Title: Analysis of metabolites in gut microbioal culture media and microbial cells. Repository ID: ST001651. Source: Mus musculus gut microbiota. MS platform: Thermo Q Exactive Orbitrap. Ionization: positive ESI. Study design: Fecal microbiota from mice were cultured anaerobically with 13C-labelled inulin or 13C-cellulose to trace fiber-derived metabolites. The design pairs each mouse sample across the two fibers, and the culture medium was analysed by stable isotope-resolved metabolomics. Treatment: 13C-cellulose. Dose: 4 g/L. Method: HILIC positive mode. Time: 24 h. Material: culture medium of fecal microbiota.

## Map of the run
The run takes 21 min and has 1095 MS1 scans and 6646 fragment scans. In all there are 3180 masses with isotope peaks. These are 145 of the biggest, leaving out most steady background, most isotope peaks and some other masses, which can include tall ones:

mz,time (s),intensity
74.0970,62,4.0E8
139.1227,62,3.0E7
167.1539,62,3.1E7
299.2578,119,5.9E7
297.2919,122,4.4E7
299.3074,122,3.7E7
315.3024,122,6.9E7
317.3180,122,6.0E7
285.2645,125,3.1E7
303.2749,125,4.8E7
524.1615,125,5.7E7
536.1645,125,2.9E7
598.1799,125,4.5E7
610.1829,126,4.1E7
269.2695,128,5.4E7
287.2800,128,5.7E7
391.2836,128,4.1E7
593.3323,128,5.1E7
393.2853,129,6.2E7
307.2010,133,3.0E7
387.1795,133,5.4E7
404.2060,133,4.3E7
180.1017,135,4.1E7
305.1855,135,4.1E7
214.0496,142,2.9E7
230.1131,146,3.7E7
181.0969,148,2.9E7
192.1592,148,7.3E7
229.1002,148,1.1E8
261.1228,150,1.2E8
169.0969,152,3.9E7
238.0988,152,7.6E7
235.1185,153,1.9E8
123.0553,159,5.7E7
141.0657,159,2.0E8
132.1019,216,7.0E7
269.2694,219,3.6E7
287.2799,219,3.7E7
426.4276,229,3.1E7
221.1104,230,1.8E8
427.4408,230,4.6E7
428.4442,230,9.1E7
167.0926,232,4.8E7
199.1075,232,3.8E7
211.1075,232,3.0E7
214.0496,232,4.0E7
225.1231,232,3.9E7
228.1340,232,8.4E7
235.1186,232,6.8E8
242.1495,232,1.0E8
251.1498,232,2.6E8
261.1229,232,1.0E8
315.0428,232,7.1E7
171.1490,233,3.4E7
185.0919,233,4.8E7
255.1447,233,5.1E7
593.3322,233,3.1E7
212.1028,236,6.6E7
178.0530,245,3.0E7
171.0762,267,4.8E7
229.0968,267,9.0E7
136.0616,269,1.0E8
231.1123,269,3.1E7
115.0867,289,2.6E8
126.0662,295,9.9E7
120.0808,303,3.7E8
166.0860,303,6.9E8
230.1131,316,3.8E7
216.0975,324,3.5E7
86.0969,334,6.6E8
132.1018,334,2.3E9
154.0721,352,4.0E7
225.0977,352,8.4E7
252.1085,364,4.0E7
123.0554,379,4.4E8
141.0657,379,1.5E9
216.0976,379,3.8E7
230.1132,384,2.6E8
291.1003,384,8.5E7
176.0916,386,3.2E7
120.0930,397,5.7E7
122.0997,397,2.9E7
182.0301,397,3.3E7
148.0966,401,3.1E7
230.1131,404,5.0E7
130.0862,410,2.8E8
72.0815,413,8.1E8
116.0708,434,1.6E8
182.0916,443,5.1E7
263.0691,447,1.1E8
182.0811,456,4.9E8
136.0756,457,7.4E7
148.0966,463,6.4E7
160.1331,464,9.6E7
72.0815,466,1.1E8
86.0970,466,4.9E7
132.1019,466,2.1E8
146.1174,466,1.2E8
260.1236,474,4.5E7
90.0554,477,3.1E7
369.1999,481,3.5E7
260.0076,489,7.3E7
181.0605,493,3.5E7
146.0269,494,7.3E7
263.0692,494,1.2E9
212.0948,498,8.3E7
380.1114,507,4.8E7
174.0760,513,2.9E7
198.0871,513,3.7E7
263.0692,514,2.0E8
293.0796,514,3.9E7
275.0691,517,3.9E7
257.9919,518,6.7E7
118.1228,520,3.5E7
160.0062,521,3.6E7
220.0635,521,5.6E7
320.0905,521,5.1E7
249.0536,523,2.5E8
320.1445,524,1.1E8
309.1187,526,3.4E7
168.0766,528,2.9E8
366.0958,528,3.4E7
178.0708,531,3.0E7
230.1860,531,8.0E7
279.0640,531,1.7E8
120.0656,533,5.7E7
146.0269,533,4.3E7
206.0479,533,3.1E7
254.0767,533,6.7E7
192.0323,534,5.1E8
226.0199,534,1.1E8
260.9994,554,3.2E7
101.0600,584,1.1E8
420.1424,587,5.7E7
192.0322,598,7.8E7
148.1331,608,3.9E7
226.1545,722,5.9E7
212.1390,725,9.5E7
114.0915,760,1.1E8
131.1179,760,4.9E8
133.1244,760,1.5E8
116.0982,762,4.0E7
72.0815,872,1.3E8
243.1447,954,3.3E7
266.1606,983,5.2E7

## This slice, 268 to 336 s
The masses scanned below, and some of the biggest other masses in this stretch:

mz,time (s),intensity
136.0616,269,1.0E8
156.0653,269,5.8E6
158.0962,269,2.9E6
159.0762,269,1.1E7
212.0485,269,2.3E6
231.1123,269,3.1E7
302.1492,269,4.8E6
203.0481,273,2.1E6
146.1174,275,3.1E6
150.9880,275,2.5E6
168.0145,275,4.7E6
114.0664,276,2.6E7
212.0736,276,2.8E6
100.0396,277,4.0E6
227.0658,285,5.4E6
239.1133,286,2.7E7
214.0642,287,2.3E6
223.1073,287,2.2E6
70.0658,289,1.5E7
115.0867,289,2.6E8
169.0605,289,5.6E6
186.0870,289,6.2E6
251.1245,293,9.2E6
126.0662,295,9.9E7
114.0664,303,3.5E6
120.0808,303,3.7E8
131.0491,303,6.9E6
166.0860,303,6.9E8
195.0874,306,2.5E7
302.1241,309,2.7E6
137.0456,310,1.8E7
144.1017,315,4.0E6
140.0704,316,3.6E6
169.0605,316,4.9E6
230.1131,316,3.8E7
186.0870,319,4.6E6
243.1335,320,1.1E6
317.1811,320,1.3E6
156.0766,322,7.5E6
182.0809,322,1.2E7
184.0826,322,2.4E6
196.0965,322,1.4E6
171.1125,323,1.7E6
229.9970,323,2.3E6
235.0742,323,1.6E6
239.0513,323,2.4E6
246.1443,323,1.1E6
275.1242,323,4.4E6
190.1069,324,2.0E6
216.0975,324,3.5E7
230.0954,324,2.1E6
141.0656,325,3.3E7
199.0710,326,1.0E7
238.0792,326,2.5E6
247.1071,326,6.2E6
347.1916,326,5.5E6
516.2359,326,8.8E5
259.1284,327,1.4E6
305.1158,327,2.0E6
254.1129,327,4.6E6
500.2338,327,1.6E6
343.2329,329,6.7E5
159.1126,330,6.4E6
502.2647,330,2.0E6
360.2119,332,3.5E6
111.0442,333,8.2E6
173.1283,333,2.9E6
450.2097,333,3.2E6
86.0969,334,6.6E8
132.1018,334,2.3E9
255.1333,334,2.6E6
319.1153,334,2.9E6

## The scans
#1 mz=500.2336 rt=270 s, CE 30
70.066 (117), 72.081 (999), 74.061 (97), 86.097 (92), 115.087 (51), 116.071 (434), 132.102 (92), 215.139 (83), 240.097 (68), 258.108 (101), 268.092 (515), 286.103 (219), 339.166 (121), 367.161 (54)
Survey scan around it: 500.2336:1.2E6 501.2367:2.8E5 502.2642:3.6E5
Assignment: Best ion formula, uncertain: C21H34N5O9+. Confidence 0.69.
Fragment ions:
- 70.066 = C4H8N+
- 72.081 = C4H10N+
- 74.061 = C3H8NO+
- 86.097 = C5H12N+
- 115.087 = C5H11N2O+
- 116.071 = C5H10NO2+
- 132.102 = C6H14NO2+
- 215.139 = C10H19N2O3+
- 240.097 = C10H14N3O4+
- 258.108 = C10H16N3O5+
- 268.092 = C11H14N3O5+
- 286.103 = C11H16N3O6+
- 367.161 = C16H23N4O6+

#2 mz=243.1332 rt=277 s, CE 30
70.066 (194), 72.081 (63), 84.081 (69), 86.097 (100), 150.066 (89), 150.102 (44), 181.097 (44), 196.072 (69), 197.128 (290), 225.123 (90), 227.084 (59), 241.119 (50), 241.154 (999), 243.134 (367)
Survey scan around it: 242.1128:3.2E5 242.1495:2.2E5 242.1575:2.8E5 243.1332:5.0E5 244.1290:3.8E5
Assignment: C11H19N2O4+; most likely C11H18N2O4 as [M+H]+. No structure assigned.

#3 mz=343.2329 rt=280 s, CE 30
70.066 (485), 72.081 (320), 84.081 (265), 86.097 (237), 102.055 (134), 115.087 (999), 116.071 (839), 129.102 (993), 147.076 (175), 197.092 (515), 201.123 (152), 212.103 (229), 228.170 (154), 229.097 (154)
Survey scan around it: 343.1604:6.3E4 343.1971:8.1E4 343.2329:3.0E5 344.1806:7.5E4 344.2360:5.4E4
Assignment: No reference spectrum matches. Ranked ion formulas (unconfirmed): C16H31N4O4+ 0.39. By mass alone: 147.076 C5H11N2O3+, 116.071 C5H10NO2+, 115.087 C5H11N2O+, 102.055 C4H8NO2+, 86.097 C5H12N+, 84.081 C5H10N+, 72.081 C4H10N+, 70.066 C4H8N+. Commonly read as 86.097 (leucine or isoleucine immonium), 84.081 (lysine or pipecolate immonium), 70.066 (proline immonium), though other structures fit.

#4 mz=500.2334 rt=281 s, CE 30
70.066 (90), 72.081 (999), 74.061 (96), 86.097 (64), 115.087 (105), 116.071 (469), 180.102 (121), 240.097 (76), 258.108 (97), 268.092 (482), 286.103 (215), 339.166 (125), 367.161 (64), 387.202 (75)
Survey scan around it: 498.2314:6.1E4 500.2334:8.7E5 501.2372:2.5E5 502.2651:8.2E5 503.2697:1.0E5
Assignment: Best ion formula, uncertain: C21H34N5O9+. Confidence 0.69.
Fragment ions:
- 70.066 = C4H8N+
- 72.081 = C4H10N+
- 74.061 = C3H8NO+
- 86.097 = C5H12N+
- 115.087 = C5H11N2O+
- 116.071 = C5H10NO2+
- 180.102 = C10H14NO2+
- 240.097 = C10H14N3O4+
- 258.108 = C10H16N3O5+
- 268.092 = C11H14N3O5+
- 286.103 = C11H16N3O6+
- 367.161 = C16H23N4O6+

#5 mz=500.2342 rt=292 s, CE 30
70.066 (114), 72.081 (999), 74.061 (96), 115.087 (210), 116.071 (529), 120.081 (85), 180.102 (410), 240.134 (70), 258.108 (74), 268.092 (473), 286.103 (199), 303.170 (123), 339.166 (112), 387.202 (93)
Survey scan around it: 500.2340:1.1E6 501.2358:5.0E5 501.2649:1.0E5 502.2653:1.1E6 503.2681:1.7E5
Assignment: Best ion formula, uncertain: C21H34N5O9+. Confidence 0.69.
Fragment ions:
- 70.066 = C4H8N+
- 72.081 = C4H10N+
- 74.061 = C3H8NO+
- 115.087 = C5H11N2O+
- 116.071 = C5H10NO2+
- 120.081 = C8H10N+
- 180.102 = C10H14NO2+
- 240.134 = C11H18N3O3+
- 258.108 = C10H16N3O5+
- 268.092 = C11H14N3O5+
- 286.103 = C11H16N3O6+

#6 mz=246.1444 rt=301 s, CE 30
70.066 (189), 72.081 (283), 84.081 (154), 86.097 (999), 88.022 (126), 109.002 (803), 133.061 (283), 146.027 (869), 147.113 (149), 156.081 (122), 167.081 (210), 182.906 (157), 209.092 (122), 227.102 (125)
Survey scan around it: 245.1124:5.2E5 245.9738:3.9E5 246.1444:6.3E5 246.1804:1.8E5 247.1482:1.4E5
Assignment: C10H20N3O4+; most likely C10H19N3O4 as [M+H]+. No structure assigned. Confidence 0.96. Likely class: Carboxylic acids and derivatives.
Fragment ions:
- 70.066 = C4H8N+
- 72.081 = C4H10N+
- 84.081 = C5H10N+
- 86.097 = C5H12N+
- 133.061 = C4H9N2O3+
- 147.113 = C6H15N2O2+ loss of C4H5NO2
- 167.081 = C8H11N2O2+

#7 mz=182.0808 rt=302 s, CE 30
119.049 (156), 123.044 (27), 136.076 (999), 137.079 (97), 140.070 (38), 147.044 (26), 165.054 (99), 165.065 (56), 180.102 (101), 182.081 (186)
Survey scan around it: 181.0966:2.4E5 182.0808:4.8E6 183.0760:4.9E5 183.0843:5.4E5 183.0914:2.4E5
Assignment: Ion formula C9H12NO3+; adduct and structure open. Confidence 1.00.
Fragment ions:
- 119.049 = C8H7O+ loss of CH5NO2
- 136.076 = C8H10NO+ loss of CH2O2
- 165.054 = C9H9O3+ loss of NH3
- 182.081 = C9H12NO3+ precursor

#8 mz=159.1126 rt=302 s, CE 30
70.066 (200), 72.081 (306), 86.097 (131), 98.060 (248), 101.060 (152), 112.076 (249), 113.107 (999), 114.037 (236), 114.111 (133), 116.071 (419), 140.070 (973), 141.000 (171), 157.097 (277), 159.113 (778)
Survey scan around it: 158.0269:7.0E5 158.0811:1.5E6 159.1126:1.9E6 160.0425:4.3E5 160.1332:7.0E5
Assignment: C7H15N2O2+; most likely C7H14N2O2 as [M+H]+. No structure assigned. Confidence 0.90.
Structure candidates for C7H14N2O2 [M+H]+, most likely first:
- diazocane-3-carboxylic acid, O=C(O)C1CCCCCNN1: 10%
- something else: 90%
Fragment ions:
- 70.066 = C4H8N+ loss of C3H7NO2
- 72.081 = C4H10N+ loss of C3H5NO2
- 86.097 = C5H12N+ loss of C2H3NO2
- 98.060 = C5H8NO+ loss of C2H7NO
- 101.060 = C5H9O2+ loss of C2H6N2
- 112.076 = C6H10NO+ loss of CH5NO
- 113.107 = C6H13N2+ loss of CH2O2
- 116.071 = C5H10NO2+ loss of C2H5N
- 159.113 = C7H15N2O2+ precursor

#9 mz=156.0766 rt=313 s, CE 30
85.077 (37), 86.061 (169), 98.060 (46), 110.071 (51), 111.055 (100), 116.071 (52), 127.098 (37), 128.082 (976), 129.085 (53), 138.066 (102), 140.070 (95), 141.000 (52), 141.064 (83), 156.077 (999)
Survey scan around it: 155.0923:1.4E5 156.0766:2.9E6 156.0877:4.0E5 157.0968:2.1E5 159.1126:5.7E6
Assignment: Ion formula C6H10N3O2+; adduct and structure open. Confidence 1.00.
Fragment ions:
- 86.061 = C4H8NO+ loss of C2H2N2O
- 98.060 = C5H8NO+ loss of CH2N2O
- 110.071 = C5H8N3+ loss of CH2O2
- 111.055 = C5H7N2O+ loss of CH3NO
- 116.071 = C5H10NO2+ loss of CN2
- 128.082 = C5H10N3O+ loss of CO
- 138.066 = C6H8N3O+ loss of H2O
- 156.077 = C6H10N3O2+ precursor

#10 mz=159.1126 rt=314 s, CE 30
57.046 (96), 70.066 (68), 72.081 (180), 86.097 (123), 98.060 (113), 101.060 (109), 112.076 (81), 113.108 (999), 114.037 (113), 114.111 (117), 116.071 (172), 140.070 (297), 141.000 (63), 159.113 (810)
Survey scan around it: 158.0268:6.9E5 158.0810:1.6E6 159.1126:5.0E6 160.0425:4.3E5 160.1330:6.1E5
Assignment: Ion formula C7H15N2O2+; adduct and structure open. Confidence 0.99.
Fragment ions:
- 57.046 = C2H5N2+
- 70.066 = C4H8N+ loss of C3H7NO2
- 72.081 = C4H10N+ loss of C3H5NO2
- 86.097 = C5H12N+ loss of C2H3NO2
- 98.060 = C5H8NO+ loss of C2H7NO
- 101.060 = C5H9O2+ loss of C2H6N2
- 112.076 = C6H10NO+ loss of CH5NO
- 113.108 = C6H13N2+ loss of CH2O2
- 116.071 = C5H10NO2+ loss of C2H5N
- 159.113 = C7H15N2O2+ precursor

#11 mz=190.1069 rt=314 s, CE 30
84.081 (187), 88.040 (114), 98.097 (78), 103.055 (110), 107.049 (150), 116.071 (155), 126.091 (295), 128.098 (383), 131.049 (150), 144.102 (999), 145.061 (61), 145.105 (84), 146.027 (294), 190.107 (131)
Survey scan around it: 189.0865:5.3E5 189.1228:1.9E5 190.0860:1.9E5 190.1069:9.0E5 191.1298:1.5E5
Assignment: Ion formula C8H16NO4+; adduct and structure open. Confidence 1.00. Likely class: Carboxylic acids and derivatives.
Fragment ions:
- 84.081 = C5H10N+
- 88.040 = C3H6NO2+
- 98.097 = C6H12N+ loss of C2H4O4
- 107.049 = C7H7O+
- 116.071 = C5H10NO2+ loss of C3H6O2
- 126.091 = C7H12NO+ loss of CH2O2 + H2O
- 144.102 = C7H14NO2+ loss of CH2O2
- 190.107 = C8H16NO4+ precursor

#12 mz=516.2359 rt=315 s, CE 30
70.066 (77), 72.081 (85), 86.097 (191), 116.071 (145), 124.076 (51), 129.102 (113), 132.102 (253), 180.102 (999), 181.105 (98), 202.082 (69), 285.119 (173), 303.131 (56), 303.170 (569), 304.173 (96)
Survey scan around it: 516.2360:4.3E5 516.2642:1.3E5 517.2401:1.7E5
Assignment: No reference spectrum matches. Formula: undetermined. By mass alone: 116.071 C5H10NO2+, 86.097 C5H12N+, 72.081 C4H10N+, 70.066 C4H8N+. Commonly read as 86.097 (leucine or isoleucine immonium), though other structures fit.

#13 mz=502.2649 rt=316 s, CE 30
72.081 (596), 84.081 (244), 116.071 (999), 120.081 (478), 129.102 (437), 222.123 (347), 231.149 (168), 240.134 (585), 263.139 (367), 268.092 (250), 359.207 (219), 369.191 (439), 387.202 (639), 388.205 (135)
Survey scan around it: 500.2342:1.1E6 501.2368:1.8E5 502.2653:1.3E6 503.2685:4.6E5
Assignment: C25H36N5O6+; most likely C25H35N5O6 as [M+H]+. No structure assigned. Confidence 0.92.
Structure candidates for C25H35N5O6 [M+H]+, most likely first:
- NCCCCC(NC(=O)C1CCC(=O)N1)C(=O)NC(Cc1ccccc1)C(=O)N1CCCC1C(=O)O (in silico): 20%
- something else: 80%
Fragment ions:
- 72.081 = C4H10N+
- 84.081 = C5H10N+
- 116.071 = C5H10NO2+
- 120.081 = C8H10N+
- 129.102 = C6H13N2O+
- 222.123 = C11H16N3O2+
- 231.149 = C14H19N2O+
- 240.134 = C11H18N3O3+
- 263.139 = C14H19N2O3+
- 268.092 = C11H14N3O5+
- 359.207 = C19H27N4O3+
- 369.191 = C20H25N4O3+
- 387.202 = C20H27N4O4+

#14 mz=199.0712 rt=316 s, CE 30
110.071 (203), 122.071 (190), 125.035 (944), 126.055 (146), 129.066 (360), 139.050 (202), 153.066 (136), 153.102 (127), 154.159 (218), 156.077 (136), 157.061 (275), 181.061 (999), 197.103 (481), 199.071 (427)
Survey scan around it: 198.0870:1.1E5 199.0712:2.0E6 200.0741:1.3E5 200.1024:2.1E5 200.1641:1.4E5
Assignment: Ion formula C8H11N2O4+; adduct and structure open. Confidence 0.99.
Fragment ions:
- 125.035 = C5H5N2O2+ loss of C3H6O2
- 126.055 = C6H8NO2+ loss of C2H3NO2
- 129.066 = C5H9N2O2+ loss of C3H2O2
- 139.050 = C6H7N2O2+ loss of C2H4O2
- 153.066 = C7H9N2O2+ loss of CH2O2
- 157.061 = C6H9N2O3+ loss of C2H2O
- 181.061 = C8H9N2O3+ loss of H2O
- 199.071 = C8H11N2O4+ precursor

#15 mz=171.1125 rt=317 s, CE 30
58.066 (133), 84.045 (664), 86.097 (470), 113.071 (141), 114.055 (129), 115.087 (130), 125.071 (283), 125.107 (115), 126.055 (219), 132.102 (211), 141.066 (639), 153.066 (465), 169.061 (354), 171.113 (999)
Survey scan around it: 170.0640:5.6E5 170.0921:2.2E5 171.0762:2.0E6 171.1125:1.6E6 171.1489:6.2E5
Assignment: Ion formula C8H15N2O2+; adduct and structure open. Confidence 0.99. Likely class: Carboxylic acids and derivatives.
Fragment ions:
- 58.066 = C3H8N+
- 84.045 = C4H6NO+ loss of C4H9NO
- 86.097 = C5H12N+ loss of C3H3NO2
- 113.071 = C5H9N2O+ loss of C3H6O
- 114.055 = C5H8NO2+ loss of C3H7N
- 115.087 = C5H11N2O+ loss of C3H4O
- 125.071 = C6H9N2O+ loss of C2H6O
- 125.107 = C7H13N2+ loss of CH2O2
- 126.055 = C6H8NO2+ loss of C2H7N
- 132.102 = C6H14NO2+ loss of C2HN
- 141.066 = C6H9N2O2+ loss of C2H6
- 171.113 = C8H15N2O2+ precursor

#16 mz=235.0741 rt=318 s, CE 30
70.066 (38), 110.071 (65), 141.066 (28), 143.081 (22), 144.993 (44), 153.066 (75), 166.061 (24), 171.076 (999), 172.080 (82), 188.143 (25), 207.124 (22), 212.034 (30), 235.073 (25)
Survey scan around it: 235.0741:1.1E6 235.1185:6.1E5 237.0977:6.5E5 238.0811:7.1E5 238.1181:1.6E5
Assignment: Best ion formula, uncertain: C8H15N2O4S+. Confidence 0.51.
Fragment ions:
- 153.066 = C7H9N2O2+
- 171.076 = C7H11N2O3+ loss of CH4OS
- 235.073 = C8H15N2O4S+ precursor

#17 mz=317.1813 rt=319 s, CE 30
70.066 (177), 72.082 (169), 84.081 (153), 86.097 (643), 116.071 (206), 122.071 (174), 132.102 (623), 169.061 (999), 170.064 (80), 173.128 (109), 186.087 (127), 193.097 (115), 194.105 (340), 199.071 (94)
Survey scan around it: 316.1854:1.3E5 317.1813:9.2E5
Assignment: C13H25N4O5+; most likely C13H24N4O5 as [M+H]+. No structure assigned. Confidence 0.92.
Fragment ions:
- 70.066 = C4H8N+
- 72.082 = C4H10N+
- 84.081 = C5H10N+
- 86.097 = C5H12N+
- 116.071 = C5H10NO2+
- 122.071 = C6H8N3+
- 132.102 = C6H14NO2+
- 169.061 = C7H9N2O3+
- 173.128 = C8H17N2O2+
- 186.087 = C7H12N3O3+
- 193.097 = C10H13N2O2+
- 194.105 = C10H14N2O2+•
- 199.071 = C8H11N2O4+

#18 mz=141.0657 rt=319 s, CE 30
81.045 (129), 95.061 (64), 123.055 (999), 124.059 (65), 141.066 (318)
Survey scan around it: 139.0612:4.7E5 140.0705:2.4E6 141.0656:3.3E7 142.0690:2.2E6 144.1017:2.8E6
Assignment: Ion formula C6H9N2O2+; adduct and structure open. Confidence 1.00.
Fragment ions:
- 81.045 = C4H5N2+ loss of C2H4O2
- 95.061 = C5H7N2+ loss of CH2O2
- 123.055 = C6H7N2O+ loss of H2O
- 141.066 = C6H9N2O2+ precursor

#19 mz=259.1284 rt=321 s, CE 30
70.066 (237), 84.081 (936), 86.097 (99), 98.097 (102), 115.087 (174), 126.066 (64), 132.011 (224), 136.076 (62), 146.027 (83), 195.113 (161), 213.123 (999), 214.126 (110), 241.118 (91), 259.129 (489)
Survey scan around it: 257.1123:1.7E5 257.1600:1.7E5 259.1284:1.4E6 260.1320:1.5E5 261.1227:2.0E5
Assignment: C11H19N2O5+; most likely C11H18N2O5 as [M+H]+. No structure assigned. Confidence 0.89.
Fragment ions:
- 70.066 = C4H8N+
- 84.081 = C5H10N+
- 86.097 = C5H12N+
- 98.097 = C6H12N+
- 115.087 = C5H11N2O+
- 136.076 = C8H10NO+
- 195.113 = C10H15N2O2+ loss of CH2O2 + H2O
- 213.123 = C10H17N2O3+ loss of CH2O2
- 241.118 = C11H17N2O4+ loss of H2O
- 259.129 = C11H19N2O5+ precursor

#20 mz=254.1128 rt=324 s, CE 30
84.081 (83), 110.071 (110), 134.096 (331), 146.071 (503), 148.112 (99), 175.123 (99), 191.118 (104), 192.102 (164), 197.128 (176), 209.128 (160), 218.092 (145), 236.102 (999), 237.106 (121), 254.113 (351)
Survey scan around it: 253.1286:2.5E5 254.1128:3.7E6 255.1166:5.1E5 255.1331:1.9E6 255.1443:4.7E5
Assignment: Best ion formula, uncertain: C11H16N3O4+. This ion alone may not settle the call. Confidence 0.57.
Fragment ions:
- 84.081 = C5H10N+
- 110.071 = C5H8N3+
- 134.096 = C9H12N+
- 146.071 = C8H8N3+
- 148.112 = C10H14N+
- 218.092 = C11H12N3O2+ loss of 2 H2O
- 236.102 = C11H14N3O3+ loss of H2O
- 254.113 = C11H16N3O4+ precursor

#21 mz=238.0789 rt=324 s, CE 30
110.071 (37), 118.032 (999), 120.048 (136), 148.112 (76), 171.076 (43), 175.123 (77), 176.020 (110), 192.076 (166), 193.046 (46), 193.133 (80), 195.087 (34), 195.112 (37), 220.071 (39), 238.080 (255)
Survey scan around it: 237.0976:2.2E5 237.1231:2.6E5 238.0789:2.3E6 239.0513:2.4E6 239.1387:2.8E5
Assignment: Best ion formula, uncertain: C8H13N3NaO4+. This ion alone may not settle the call. Much of the strong signal is not assigned to this ion.

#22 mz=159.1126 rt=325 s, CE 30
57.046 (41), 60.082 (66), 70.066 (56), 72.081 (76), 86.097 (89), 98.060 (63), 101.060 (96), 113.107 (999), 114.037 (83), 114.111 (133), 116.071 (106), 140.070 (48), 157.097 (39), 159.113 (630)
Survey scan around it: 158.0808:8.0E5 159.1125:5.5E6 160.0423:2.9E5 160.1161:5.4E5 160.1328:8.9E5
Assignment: C7H15N2O2+; most likely C7H14N2O2 as [M+H]+. No structure assigned. Confidence 0.92.
Structure candidates for C7H14N2O2 [M+H]+, most likely first:
- diazocane-3-carboxylic acid, O=C(O)C1CCCCCNN1: 10%
- something else: 90%
Fragment ions:
- 57.046 = C2H5N2+
- 60.082 = C3H10N+ loss of C4H5NO2
- 70.066 = C4H8N+ loss of C3H7NO2
- 72.081 = C4H10N+ loss of C3H5NO2
- 86.097 = C5H12N+ loss of C2H3NO2
- 98.060 = C5H8NO+ loss of C2H7NO
- 101.060 = C5H9O2+ loss of C2H6N2
- 113.107 = C6H13N2+ loss of CH2O2
- 116.071 = C5H10NO2+ loss of C2H5N
- 159.113 = C7H15N2O2+ precursor

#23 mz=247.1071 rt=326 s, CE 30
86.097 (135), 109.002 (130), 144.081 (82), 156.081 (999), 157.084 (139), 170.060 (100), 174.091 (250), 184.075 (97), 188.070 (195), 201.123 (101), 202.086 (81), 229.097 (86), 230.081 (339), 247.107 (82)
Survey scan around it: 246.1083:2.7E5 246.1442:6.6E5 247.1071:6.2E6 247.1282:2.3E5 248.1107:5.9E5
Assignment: C13H15N2O3+; most likely C13H14N2O3 as [M+H]+. No structure assigned. Confidence 0.93.
Structure candidates for C13H14N2O3 [M+H]+, most likely first:
- O=C(O)C1Cc2c([nH]c3ccccc23)C(CO)N1: 43%
- 2-amino-5-(1H-indol-3-yl)-4-oxopentanoic acid, NC(CC(=O)Cc1c[nH]c2ccccc12)C(=O)O: 4%
- something else: 53%
Fragment ions:
- 144.081 = C10H10N+
- 156.081 = C11H10N+ loss of C2H5NO3
- 170.060 = C11H8NO+ loss of C2H7NO2
- 174.091 = C11H12NO+ loss of C2H3NO2
- 184.075 = C12H10NO+ loss of CH5NO2
- 188.070 = C11H10NO2+ loss of C2H5NO
- 202.086 = C12H12NO2+ loss of CH3NO
- 229.097 = C13H13N2O2+ loss of H2O
- 230.081 = C13H12NO3+ loss of NH3
- 247.107 = C13H15N2O3+ precursor

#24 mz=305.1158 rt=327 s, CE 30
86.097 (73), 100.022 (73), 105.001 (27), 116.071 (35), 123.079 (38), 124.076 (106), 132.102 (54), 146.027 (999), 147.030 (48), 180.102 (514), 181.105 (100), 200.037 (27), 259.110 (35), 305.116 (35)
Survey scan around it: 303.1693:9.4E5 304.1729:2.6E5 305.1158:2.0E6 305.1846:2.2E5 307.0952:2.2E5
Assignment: C12H21N2O5S+; most likely C12H20N2O5S as [M+H]+. No structure assigned. Confidence 0.94. Likely class: Carboxylic acids and derivatives.
Fragment ions:
- 86.097 = C5H12N+
- 100.022 = C4H6NS+
- 124.076 = C7H10NO+
- 132.102 = C6H14NO2+
- 146.027 = C5H8NO2S+
- 180.102 = C10H14NO2+
- 305.116 = C12H21N2O5S+ precursor

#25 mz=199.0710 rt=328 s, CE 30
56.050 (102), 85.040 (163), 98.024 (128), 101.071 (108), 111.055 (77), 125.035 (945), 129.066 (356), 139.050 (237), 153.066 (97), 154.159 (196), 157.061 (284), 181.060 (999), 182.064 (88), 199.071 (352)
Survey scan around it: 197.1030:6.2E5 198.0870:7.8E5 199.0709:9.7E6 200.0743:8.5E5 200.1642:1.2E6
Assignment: Ion formula C8H11N2O4+; adduct and structure open. Confidence 0.99.
Fragment ions:
- 56.050 = C3H6N+
- 85.040 = C3H5N2O+
- 98.024 = C4H4NO2+
- 101.071 = C4H9N2O+ loss of C4H2O3
- 111.055 = C5H7N2O+ loss of C3H4O3
- 125.035 = C5H5N2O2+ loss of C3H6O2
- 129.066 = C5H9N2O2+ loss of C3H2O2
- 139.050 = C6H7N2O2+ loss of C2H4O2
- 153.066 = C7H9N2O2+ loss of CH2O2
- 157.061 = C6H9N2O3+ loss of C2H2O
- 181.060 = C8H9N2O3+ loss of H2O
- 199.071 = C8H11N2O4+ precursor

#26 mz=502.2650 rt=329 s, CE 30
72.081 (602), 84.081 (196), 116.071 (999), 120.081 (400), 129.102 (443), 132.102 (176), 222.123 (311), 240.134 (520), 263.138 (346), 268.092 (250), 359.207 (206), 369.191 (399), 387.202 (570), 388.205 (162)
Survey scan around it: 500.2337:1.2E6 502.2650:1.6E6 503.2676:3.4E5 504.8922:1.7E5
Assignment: C25H36N5O6+; most likely C25H35N5O6 as [M+H]+. No structure assigned. Confidence 0.92.
Structure candidates for C25H35N5O6 [M+H]+, most likely first:
- NCCCCC(NC(=O)C1CCC(=O)N1)C(=O)NC(Cc1ccccc1)C(=O)N1CCCC1C(=O)O (in silico): 20%
- something else: 80%
Fragment ions:
- 72.081 = C4H10N+
- 84.081 = C5H10N+
- 116.071 = C5H10NO2+
- 120.081 = C8H10N+
- 129.102 = C6H13N2O+
- 132.102 = C6H14NO2+
- 222.123 = C11H16N3O2+
- 240.134 = C11H18N3O3+
- 263.138 = C14H19N2O3+
- 268.092 = C11H14N3O5+
- 359.207 = C19H27N4O3+
- 369.191 = C20H25N4O3+
- 387.202 = C20H27N4O4+

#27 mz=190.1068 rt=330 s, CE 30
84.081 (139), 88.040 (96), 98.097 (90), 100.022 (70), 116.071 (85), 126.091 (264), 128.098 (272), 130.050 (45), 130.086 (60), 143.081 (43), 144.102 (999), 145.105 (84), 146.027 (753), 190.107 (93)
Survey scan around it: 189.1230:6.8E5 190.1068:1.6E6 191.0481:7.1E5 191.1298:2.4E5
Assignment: Ion formula C8H16NO4+; adduct and structure open. Confidence 1.00.
Fragment ions:
- 84.081 = C5H10N+
- 88.040 = C3H6NO2+
- 98.097 = C6H12N+ loss of C2H4O4
- 116.071 = C5H10NO2+ loss of C3H6O2
- 126.091 = C7H12NO+ loss of CH2O2 + H2O
- 130.050 = C5H8NO3+ loss of C3H8O
- 130.086 = C6H12NO2+ loss of C2H4O2
- 144.102 = C7H14NO2+ loss of CH2O2
- 190.107 = C8H16NO4+ precursor

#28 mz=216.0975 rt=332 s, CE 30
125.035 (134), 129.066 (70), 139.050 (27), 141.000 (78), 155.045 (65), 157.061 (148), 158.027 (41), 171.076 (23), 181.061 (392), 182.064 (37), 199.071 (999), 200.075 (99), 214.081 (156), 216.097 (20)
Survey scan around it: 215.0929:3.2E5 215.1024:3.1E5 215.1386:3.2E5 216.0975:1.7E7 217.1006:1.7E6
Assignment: Ion formula C8H14N3O4+; adduct and structure open. Confidence 0.97.
Fragment ions:
- 125.035 = C5H5N2O2+ loss of C3H9NO2
- 129.066 = C5H9N2O2+ loss of C3H5NO2
- 155.045 = C6H7N2O3+ loss of C2H7NO
- 157.061 = C6H9N2O3+ loss of C2H5NO
- 181.061 = C8H9N2O3+ loss of H2O + NH3
- 199.071 = C8H11N2O4+ loss of NH3
- 216.097 = C8H14N3O4+ precursor

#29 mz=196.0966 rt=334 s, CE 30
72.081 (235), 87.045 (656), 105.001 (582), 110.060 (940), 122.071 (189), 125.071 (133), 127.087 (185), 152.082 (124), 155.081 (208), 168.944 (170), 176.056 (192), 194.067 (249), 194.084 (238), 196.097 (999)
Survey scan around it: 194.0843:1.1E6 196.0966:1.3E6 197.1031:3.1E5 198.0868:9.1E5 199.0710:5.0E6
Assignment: Ion formula C10H14NO3+; adduct and structure open.

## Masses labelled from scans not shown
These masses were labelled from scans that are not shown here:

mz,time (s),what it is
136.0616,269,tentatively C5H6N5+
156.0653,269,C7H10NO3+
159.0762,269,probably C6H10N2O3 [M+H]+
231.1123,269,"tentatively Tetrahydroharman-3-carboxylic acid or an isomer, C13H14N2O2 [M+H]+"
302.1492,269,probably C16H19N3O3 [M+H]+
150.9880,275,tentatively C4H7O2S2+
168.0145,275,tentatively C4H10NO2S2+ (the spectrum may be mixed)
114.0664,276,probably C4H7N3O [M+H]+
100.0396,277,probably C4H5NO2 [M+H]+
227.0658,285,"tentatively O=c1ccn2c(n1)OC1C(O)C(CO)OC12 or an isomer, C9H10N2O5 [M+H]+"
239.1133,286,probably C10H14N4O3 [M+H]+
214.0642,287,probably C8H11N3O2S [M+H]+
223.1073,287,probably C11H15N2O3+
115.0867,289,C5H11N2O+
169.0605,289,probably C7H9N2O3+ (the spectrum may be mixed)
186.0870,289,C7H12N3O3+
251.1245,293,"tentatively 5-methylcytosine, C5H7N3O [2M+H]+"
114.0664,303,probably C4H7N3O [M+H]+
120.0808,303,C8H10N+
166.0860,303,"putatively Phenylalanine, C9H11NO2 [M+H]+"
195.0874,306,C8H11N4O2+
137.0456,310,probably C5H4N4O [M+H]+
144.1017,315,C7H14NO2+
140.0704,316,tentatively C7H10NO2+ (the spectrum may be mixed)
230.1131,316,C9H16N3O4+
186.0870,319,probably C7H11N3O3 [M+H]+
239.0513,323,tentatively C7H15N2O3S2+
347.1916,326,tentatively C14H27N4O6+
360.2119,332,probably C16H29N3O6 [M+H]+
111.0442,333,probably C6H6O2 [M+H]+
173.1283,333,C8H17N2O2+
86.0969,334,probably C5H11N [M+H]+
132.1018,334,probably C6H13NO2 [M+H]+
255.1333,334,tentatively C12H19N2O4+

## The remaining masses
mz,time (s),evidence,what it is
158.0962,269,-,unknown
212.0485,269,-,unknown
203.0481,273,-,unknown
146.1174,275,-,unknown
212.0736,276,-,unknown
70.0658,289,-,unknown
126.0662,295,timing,probably [M+H]+ of the molecule that gives 251.1245 (tentatively 5-methylcytosine)
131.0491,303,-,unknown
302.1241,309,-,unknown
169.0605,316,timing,probably [M+H-NH3]+ of the molecule that gives 186.0870 (C7H11N3O3)
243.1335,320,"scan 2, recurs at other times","probably C11H18N2O4 [M+H]+ (perhaps background, or a peak's tail)"
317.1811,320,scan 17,probably C13H24N4O5 [M+H]+
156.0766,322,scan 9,C6H10N3O2+
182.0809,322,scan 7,C9H12NO3+
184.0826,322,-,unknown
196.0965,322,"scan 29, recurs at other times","probably C10H14NO3+ (perhaps background, or a peak's tail)"
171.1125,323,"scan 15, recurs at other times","C8H15N2O2+ (perhaps background, or a peak's tail)"
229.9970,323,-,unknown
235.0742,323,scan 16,tentatively C8H15N2O4S+
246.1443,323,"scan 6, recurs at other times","probably C10H19N3O4 [M+H]+ (perhaps background, or a peak's tail)"
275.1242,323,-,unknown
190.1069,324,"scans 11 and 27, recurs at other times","C8H16NO4+ (perhaps background, or a peak's tail)"
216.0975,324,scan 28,"C8H14N3O4+, which with 238.0792 and 199.0710 fits [M+H]+ of C8H13N3O4"
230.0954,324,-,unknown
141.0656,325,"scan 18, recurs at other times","C6H9N2O2+ (perhaps background, or a peak's tail)"
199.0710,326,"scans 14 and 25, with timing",probably [M+H-NH3]+ of the molecule that gives 216.0975 (C8H13N3O4)
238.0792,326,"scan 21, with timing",probably [M+Na]+ of the molecule that gives 216.0975 (C8H13N3O4)
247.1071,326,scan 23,probably C13H14N2O3 [M+H]+
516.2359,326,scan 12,unknown
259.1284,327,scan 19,probably C11H18N2O5 [M+H]+
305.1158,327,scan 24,probably C12H20N2O5S [M+H]+
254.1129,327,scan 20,tentatively C11H16N3O4+
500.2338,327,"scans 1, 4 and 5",tentatively C21H34N5O9+
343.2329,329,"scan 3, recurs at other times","unknown (perhaps background, or a peak's tail)"
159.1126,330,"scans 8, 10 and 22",probably C7H14N2O2 [M+H]+
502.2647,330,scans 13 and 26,probably C25H35N5O6 [M+H]+
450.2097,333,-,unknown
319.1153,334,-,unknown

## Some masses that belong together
- At 293 s, 2 masses probably come from one molecule, tentatively 5-methylcytosine (C5H7N3O): 251.1245 [2M+H]+ and 126.0662 [M+H]+.
- At 319 s, 2 masses probably come from one molecule, C7H11N3O3: 186.0870 [M+H]+ and 169.0605 [M+H-NH3]+.
- At 324 s, 3 masses probably come from one molecule, C8H13N3O4: 216.0975 [M+H]+, 238.0792 [M+Na]+ and 199.0710 [M+H-NH3]+.